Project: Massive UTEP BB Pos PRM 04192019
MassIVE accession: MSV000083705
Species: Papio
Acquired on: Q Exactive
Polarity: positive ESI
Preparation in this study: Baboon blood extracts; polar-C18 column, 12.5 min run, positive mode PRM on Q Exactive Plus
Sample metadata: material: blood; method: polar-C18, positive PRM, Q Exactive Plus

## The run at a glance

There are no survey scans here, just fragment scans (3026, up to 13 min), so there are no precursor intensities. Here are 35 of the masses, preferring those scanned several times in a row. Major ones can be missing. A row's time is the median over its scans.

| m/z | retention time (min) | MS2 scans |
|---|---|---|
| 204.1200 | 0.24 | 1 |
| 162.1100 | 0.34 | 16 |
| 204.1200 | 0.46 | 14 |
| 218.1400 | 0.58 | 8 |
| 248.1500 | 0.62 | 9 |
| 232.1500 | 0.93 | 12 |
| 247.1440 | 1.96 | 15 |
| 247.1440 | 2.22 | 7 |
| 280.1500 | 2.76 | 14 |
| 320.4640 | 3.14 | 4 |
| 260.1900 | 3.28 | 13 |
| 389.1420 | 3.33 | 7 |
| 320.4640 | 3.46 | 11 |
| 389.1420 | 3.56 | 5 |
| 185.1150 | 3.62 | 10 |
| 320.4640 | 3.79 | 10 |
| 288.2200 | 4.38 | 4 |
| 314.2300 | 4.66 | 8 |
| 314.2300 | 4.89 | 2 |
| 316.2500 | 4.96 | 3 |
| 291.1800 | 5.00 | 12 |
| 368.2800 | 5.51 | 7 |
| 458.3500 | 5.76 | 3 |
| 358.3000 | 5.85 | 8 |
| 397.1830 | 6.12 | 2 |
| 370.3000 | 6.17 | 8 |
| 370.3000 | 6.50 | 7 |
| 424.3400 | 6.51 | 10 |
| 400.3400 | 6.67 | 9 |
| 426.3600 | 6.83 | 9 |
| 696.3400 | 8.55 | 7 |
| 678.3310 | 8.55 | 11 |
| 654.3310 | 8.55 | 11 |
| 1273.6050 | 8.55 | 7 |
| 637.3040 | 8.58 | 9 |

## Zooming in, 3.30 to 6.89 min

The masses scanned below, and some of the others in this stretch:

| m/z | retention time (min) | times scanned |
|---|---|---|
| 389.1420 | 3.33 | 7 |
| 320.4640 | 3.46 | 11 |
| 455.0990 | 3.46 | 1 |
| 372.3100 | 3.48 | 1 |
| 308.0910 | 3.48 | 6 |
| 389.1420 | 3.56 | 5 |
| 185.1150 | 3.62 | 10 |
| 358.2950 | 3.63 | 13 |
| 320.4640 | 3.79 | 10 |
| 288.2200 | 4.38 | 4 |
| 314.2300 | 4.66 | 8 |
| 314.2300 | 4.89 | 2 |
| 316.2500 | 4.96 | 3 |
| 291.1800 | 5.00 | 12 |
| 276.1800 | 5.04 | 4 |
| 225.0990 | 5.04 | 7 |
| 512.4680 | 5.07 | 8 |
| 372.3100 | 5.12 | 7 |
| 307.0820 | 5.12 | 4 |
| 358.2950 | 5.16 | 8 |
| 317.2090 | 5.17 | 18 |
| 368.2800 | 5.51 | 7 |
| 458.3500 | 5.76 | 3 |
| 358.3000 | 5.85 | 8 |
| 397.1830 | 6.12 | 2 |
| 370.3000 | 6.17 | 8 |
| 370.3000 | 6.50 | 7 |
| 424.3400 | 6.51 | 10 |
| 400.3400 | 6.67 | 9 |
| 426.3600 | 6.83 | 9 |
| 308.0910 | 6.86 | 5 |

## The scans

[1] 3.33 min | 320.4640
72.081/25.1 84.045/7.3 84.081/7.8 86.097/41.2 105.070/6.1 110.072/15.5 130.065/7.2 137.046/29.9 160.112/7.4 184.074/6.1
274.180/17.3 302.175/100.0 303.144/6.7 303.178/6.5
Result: Fragments with one fitting formula: 86.097 C5H12N+, 84.081 C5H10N+, 84.045 C4H6NO+, 72.081 C4H10N+.

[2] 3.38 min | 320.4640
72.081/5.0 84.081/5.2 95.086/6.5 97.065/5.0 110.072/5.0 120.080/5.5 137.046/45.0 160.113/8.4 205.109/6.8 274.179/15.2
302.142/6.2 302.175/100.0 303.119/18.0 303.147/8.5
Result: Fragments with one fitting formula: 95.086 C7H11+, 84.081 C5H10N+.

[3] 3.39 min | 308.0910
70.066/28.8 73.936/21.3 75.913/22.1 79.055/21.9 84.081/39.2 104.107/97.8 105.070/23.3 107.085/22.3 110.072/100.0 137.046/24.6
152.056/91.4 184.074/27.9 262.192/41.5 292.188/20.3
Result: Tentative composition C17H11N5Na+. This scan alone may not settle the call.

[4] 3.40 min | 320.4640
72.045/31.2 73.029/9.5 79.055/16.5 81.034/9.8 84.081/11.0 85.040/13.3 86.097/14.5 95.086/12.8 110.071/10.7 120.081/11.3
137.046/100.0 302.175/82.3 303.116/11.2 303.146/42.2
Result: Fragments with one fitting formula: 120.081 C8H10N+, 95.086 C7H11+, 86.097 C5H12N+, 85.040 C3H5N2O+, 84.081 C5H10N+, 79.055 C6H7+, 73.029 C3H5O2+, 72.045 C3H6NO+.

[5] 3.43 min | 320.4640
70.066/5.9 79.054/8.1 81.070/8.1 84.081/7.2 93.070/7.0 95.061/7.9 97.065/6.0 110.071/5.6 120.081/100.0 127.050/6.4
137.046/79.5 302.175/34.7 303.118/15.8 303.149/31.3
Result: Fragments with one fitting formula: 95.061 C5H7N2+, 93.070 C7H9+, 84.081 C5H10N+, 81.070 C6H9+, 79.054 C6H7+, 70.066 C4H8N+.

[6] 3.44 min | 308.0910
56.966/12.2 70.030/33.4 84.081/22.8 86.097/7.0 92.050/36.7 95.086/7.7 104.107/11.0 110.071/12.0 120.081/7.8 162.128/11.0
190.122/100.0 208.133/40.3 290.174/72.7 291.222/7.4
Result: Tentative composition C17H11N5Na+. This scan alone may not settle the call.

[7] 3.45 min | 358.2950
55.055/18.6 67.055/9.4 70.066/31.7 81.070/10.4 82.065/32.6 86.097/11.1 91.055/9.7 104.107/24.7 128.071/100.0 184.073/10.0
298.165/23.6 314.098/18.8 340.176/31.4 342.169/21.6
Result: Tentative composition C20H40NO4+. This scan alone may not settle the call.
Annotated peaks: m/z 55.055 C4H7+; m/z 67.055 C5H7+; m/z 70.066 C4H8N+; m/z 81.070 C6H9+; m/z 82.065 C5H8N+; m/z 86.097 C5H12N+; m/z 91.055 C7H7+; m/z 104.107 C5H14NO+; m/z 128.071 C6H10NO2+

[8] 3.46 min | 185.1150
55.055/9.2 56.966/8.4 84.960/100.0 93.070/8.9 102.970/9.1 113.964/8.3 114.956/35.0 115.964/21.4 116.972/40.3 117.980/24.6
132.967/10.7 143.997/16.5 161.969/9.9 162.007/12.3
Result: Likely inorganic or metal-containing ion. This scan alone may not settle the call.

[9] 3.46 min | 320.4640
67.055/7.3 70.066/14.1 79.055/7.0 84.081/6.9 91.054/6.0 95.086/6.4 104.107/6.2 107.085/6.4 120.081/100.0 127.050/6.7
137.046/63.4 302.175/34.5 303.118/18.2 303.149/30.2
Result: Fragments with one fitting formula: 120.081 C8H10N+, 104.107 C5H14NO+, 95.086 C7H11+, 91.054 C7H7+, 84.081 C5H10N+, 79.055 C6H7+, 70.066 C4H8N+, 67.055 C5H7+. Possible markers: 120.081 (phenylalanine immonium).

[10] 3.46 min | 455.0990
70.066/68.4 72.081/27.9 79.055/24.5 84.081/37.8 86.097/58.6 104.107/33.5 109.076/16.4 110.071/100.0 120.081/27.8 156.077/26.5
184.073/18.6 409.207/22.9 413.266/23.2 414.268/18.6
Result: Fragments with one fitting formula: 120.081 C8H10N+, 109.076 C6H9N2+, 104.107 C5H14NO+, 86.097 C5H12N+, 84.081 C5H10N+, 79.055 C6H7+, 72.081 C4H10N+, 70.066 C4H8N+. Possible markers: 120.081 (phenylalanine immonium), 104.107 (choline), 84.081 (lysine or pipecolate immonium).

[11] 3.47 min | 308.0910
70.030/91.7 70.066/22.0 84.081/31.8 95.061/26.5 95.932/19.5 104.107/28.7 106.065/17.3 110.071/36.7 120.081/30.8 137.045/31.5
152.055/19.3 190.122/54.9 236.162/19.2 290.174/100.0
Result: Tentative composition C17H11N5Na+. This scan alone may not settle the call.

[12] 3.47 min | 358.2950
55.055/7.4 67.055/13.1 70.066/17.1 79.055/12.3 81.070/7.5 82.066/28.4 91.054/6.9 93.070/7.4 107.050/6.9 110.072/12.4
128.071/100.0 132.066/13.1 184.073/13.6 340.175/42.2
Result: Tentative composition C20H40NO4+. This scan alone may not settle the call.
Annotated peaks: m/z 55.055 C4H7+; m/z 67.055 C5H7+; m/z 70.066 C4H8N+; m/z 79.055 C6H7+; m/z 81.070 C6H9+; m/z 82.066 C5H8N+; m/z 91.054 C7H7+; m/z 93.070 C7H9+; m/z 107.050 C7H7O+; m/z 128.071 C6H10NO2+; m/z 132.066 C5H10NO3+

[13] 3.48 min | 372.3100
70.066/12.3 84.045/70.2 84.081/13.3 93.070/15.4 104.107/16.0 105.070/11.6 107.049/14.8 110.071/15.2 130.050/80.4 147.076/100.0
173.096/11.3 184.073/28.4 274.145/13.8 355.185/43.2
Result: Tentative composition C21H42NO4+. The call may need more than this one scan.
Annotated peaks: m/z 70.066 C4H8N+; m/z 84.045 C4H6NO+; m/z 84.081 C5H10N+; m/z 93.070 C7H9+; m/z 104.107 C5H14NO+; m/z 105.070 C8H9+; m/z 107.049 C7H7O+; m/z 130.050 C5H8NO3+; m/z 173.096 C12H13O+

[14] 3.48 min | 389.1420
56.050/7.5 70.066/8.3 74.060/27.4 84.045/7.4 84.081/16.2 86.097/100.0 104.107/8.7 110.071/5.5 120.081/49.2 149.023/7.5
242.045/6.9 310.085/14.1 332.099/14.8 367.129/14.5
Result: Fragments with one fitting formula: 104.107 C5H14NO+, 86.097 C5H12N+, 84.081 C5H10N+, 84.045 C4H6NO+, 74.060 C3H8NO+, 70.066 C4H8N+, 56.050 C3H6N+. Possible markers: 84.081 (lysine or pipecolate immonium).

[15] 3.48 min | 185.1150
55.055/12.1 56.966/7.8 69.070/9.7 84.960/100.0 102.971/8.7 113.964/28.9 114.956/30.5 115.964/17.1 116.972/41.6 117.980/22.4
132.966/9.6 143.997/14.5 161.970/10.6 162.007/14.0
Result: Likely inorganic or metal-containing ion. This scan alone may not settle the call.

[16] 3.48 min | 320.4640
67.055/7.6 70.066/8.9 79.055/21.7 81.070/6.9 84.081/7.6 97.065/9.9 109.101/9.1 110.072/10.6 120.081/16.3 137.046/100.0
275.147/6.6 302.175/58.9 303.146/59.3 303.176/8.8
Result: Fragments with one fitting formula: 120.081 C8H10N+, 109.101 C8H13+, 84.081 C5H10N+, 81.070 C6H9+, 79.055 C6H7+, 70.066 C4H8N+, 67.055 C5H7+. Possible markers: 120.081 (phenylalanine immonium).

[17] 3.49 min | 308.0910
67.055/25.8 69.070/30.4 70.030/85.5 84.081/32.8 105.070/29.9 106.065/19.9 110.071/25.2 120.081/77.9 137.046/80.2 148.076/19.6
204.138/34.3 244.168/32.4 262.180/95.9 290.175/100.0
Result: Tentative composition C17H11N5Na+. This scan alone may not settle the call.

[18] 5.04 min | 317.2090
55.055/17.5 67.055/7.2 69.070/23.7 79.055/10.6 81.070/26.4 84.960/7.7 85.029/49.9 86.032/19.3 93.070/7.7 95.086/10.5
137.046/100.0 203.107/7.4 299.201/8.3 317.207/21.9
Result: C20H29O3+; most likely C20H28O3 as [M+H]+. No structure assigned.
Annotated peaks: m/z 55.055 C4H7+; m/z 67.055 C5H7+; m/z 69.070 C5H9+; m/z 79.055 C6H7+; m/z 81.070 C6H9+; m/z 85.029 C4H5O2+; m/z 93.070 C7H9+; m/z 95.086 C7H11+; m/z 203.107 C13H15O2+; m/z 299.201 C20H27O2+

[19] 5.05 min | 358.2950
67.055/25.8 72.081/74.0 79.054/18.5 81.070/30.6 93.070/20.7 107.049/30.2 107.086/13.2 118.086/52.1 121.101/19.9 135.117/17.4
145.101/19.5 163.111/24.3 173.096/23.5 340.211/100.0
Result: Tentative composition C20H40NO4+. This scan alone may not settle the call.
Annotated peaks: m/z 67.055 C5H7+; m/z 72.081 C4H10N+; m/z 79.054 C6H7+; m/z 81.070 C6H9+; m/z 93.070 C7H9+; m/z 107.049 C7H7O+; m/z 107.086 C8H11+; m/z 118.086 C5H12NO2+; m/z 121.101 C9H13+; m/z 135.117 C10H15+; m/z 145.101 C11H13+; m/z 163.111 C11H15O+; m/z 173.096 C12H13O+

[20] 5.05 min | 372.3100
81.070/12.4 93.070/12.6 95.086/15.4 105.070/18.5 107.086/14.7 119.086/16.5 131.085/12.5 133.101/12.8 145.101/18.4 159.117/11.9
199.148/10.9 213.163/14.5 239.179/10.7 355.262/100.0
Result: The ion is C21H42NO4+. This scan alone may not settle the call.
Structure candidates for C21H38O4 [M+NH4]+, most likely first: Rioprostil, CCCCC(C)(O)CC=CC1C(O)CC(=O)C1CCCCCCCO: 0.11; something else: 0.89
Annotated peaks: m/z 81.070 C6H9+; m/z 93.070 C7H9+; m/z 95.086 C7H11+; m/z 105.070 C8H9+; m/z 107.086 C8H11+; m/z 119.086 C9H11+; m/z 131.085 C10H11+; m/z 133.101 C10H13+; m/z 145.101 C11H13+; m/z 159.117 C12H15+; m/z 199.148 C15H19+

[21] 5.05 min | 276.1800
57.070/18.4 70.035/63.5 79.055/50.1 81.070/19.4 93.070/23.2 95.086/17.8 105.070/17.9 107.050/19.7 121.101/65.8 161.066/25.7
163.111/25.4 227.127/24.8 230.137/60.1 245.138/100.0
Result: Tentative composition C13H26NO5+.
Annotated peaks: m/z 57.070 C4H9+; m/z 79.055 C6H7+; m/z 81.070 C6H9+; m/z 93.070 C7H9+; m/z 95.086 C7H11+; m/z 105.070 C8H9+; m/z 107.050 C7H7O+; m/z 121.101 C9H13+; m/z 163.111 C11H15O+; m/z 227.127 C12H19O4+; m/z 245.138 C12H21O5+

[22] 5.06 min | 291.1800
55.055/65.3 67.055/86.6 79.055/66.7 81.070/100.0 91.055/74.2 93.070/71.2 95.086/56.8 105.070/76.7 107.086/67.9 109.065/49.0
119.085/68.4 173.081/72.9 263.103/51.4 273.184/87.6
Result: Tentative composition C14H27O6+.
Annotated peaks: m/z 55.055 C4H7+; m/z 67.055 C5H7+; m/z 79.055 C6H7+; m/z 81.070 C6H9+; m/z 91.055 C7H7+; m/z 93.070 C7H9+; m/z 95.086 C7H11+; m/z 105.070 C8H9+; m/z 107.086 C8H11+; m/z 109.065 C7H9O+; m/z 119.085 C9H11+; m/z 173.081 C8H13O4+

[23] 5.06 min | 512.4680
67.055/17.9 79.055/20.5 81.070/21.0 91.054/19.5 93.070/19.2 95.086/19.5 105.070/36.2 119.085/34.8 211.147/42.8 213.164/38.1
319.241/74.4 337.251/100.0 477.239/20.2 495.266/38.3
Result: Fragments with one fitting formula: 105.070 C8H9+, 95.086 C7H11+, 93.070 C7H9+, 91.054 C7H7+, 81.070 C6H9+, 79.055 C6H7+, 67.055 C5H7+. Possible markers: 91.054 (benzyl or tropylium).

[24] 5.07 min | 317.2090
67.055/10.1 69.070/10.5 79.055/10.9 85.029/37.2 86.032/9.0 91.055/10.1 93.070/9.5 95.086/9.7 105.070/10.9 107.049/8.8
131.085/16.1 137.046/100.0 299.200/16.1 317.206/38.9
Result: C20H29O3+; most likely C20H28O3 as [M+H]+. No structure assigned.
Annotated peaks: m/z 67.055 C5H7+; m/z 69.070 C5H9+; m/z 79.055 C6H7+; m/z 85.029 C4H5O2+; m/z 91.055 C7H7+; m/z 93.070 C7H9+; m/z 95.086 C7H11+; m/z 105.070 C8H9+; m/z 107.049 C7H7O+; m/z 131.085 C10H11+; m/z 299.200 C20H27O2+

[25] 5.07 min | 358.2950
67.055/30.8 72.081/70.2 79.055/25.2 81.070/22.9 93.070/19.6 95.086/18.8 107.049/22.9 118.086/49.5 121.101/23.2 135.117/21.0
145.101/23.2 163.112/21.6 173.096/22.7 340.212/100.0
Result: Tentative composition C20H40NO4+. This scan alone may not settle the call.
Annotated peaks: m/z 67.055 C5H7+; m/z 79.055 C6H7+; m/z 81.070 C6H9+; m/z 93.070 C7H9+; m/z 95.086 C7H11+; m/z 107.049 C7H7O+; m/z 121.101 C9H13+; m/z 135.117 C10H15+; m/z 145.101 C11H13+; m/z 163.112 C11H15O+; m/z 173.096 C12H13O+

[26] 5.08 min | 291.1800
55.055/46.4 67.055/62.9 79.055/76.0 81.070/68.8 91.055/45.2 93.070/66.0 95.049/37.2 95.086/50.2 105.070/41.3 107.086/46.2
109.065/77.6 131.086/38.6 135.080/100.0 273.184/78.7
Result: Tentative composition C14H27O6+.
Annotated peaks: m/z 55.055 C4H7+; m/z 67.055 C5H7+; m/z 79.055 C6H7+; m/z 81.070 C6H9+; m/z 91.055 C7H7+; m/z 93.070 C7H9+; m/z 95.049 C6H7O+; m/z 95.086 C7H11+; m/z 105.070 C8H9+; m/z 107.086 C8H11+; m/z 109.065 C7H9O+; m/z 131.086 C10H11+; m/z 135.080 C9H11O+

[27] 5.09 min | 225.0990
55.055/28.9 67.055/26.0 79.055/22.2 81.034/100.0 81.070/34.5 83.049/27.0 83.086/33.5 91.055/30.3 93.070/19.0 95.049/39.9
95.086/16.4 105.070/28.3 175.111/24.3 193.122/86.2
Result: Fragments with one fitting formula: 105.070 C8H9+, 95.086 C7H11+, 93.070 C7H9+, 91.055 C7H7+, 83.086 C6H11+, 81.070 C6H9+, 79.055 C6H7+, 67.055 C5H7+, 55.055 C4H7+. Possible markers: 91.055 (benzyl or tropylium).

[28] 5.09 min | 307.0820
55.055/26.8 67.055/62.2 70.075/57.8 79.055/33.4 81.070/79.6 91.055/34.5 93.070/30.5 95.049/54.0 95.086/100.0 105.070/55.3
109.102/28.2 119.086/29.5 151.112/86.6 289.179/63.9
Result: Tentative composition C15H15O7+. The call may need more than this one scan.
Annotated peaks: m/z 55.055 C4H7+; m/z 67.055 C5H7+; m/z 79.055 C6H7+; m/z 81.070 C6H9+; m/z 91.055 C7H7+; m/z 93.070 C7H9+; m/z 95.049 C6H7O+; m/z 95.086 C7H11+; m/z 105.070 C8H9+; m/z 119.086 C9H11+

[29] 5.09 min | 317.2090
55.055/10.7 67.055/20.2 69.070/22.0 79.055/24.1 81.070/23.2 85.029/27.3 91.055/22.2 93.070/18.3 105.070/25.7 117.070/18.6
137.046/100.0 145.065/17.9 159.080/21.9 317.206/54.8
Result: Fragments with one fitting formula: 117.070 C9H9+, 105.070 C8H9+, 93.070 C7H9+, 91.055 C7H7+, 85.029 C4H5O2+, 81.070 C6H9+, 79.055 C6H7+, 69.070 C5H9+, 67.055 C5H7+, 55.055 C4H7+. Possible markers: 91.055 (benzyl or tropylium).

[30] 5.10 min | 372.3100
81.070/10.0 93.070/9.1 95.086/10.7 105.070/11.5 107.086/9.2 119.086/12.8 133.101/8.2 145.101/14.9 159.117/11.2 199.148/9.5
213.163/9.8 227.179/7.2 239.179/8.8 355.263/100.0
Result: The ion is C21H42NO4+. This scan alone may not settle the call. Much of the strong signal is not assigned to this ion.

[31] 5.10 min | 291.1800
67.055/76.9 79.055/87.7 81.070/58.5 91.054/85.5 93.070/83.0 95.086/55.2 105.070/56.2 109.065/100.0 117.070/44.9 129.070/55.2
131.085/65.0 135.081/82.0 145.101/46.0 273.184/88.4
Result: Tentative composition C14H27O6+.
Annotated peaks: m/z 67.055 C5H7+; m/z 79.055 C6H7+; m/z 81.070 C6H9+; m/z 91.054 C7H7+; m/z 93.070 C7H9+; m/z 95.086 C7H11+; m/z 105.070 C8H9+; m/z 109.065 C7H9O+; m/z 117.070 C9H9+; m/z 129.070 C10H9+; m/z 131.085 C10H11+; m/z 135.081 C9H11O+; m/z 145.101 C11H13+

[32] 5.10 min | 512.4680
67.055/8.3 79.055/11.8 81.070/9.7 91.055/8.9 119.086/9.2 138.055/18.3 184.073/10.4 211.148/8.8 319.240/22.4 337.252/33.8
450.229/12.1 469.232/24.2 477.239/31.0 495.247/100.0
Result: Fragments with one fitting formula: 119.086 C9H11+, 91.055 C7H7+, 81.070 C6H9+, 79.055 C6H7+, 67.055 C5H7+.

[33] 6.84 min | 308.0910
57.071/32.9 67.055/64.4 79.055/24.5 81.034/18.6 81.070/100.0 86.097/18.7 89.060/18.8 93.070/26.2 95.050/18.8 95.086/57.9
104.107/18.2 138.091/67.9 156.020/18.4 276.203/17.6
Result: Formula candidates: C18H14NO4+, score 0.66; C10H18N3O6S+, score 0.15. If C18H14NO4+: fragments: 95.050 C6H7O+, 81.034 C5H5O+, 79.055 C6H7+, 67.055 C5H7+.

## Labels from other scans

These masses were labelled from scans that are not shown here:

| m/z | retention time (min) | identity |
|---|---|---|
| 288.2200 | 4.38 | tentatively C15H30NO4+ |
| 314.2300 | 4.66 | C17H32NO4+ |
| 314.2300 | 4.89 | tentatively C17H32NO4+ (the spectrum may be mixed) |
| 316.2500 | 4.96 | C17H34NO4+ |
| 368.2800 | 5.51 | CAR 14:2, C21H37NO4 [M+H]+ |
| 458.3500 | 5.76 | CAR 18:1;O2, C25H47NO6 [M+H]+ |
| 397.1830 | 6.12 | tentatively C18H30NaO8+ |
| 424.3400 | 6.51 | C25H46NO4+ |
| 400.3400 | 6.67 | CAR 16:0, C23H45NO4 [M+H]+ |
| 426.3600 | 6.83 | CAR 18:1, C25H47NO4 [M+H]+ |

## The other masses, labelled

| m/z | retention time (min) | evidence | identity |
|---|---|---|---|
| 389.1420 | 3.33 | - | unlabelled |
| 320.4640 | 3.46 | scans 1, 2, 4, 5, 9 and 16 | unlabelled |
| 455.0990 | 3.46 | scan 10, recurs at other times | unlabelled (perhaps background, or a peak's tail) |
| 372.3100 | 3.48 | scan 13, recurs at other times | tentatively C21H42NO4+ (perhaps background, or a peak's tail) |
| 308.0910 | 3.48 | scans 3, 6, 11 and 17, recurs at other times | tentatively C17H11N5Na+ (perhaps background, or a peak's tail) |
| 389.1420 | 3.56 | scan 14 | unlabelled |
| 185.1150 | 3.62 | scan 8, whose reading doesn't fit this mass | unlabelled |
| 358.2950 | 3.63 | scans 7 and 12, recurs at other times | tentatively C20H40NO4+ (perhaps background, or a peak's tail) |
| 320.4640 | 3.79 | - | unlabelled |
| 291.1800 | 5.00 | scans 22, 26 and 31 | tentatively C14H27O6+ |
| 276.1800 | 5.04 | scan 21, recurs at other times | tentatively C13H26NO5+ (perhaps background, or a peak's tail) |
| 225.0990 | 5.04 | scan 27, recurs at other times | unlabelled (perhaps background, or a peak's tail) |
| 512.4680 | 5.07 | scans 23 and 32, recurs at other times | unlabelled (perhaps background, or a peak's tail) |
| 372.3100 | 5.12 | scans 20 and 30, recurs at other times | probably C21H42NO4+ (perhaps background, or a peak's tail) |
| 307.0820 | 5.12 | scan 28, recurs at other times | tentatively C15H15O7+ (perhaps background, or a peak's tail) |
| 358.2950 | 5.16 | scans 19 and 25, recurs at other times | tentatively C20H40NO4+ (perhaps background, or a peak's tail) |
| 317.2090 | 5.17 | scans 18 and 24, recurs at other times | probably C20H28O3 [M+H]+ (perhaps background, or a peak's tail) |
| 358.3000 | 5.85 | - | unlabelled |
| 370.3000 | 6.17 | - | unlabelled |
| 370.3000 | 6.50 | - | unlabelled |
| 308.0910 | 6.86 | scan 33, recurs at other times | unlabelled (perhaps background, or a peak's tail) |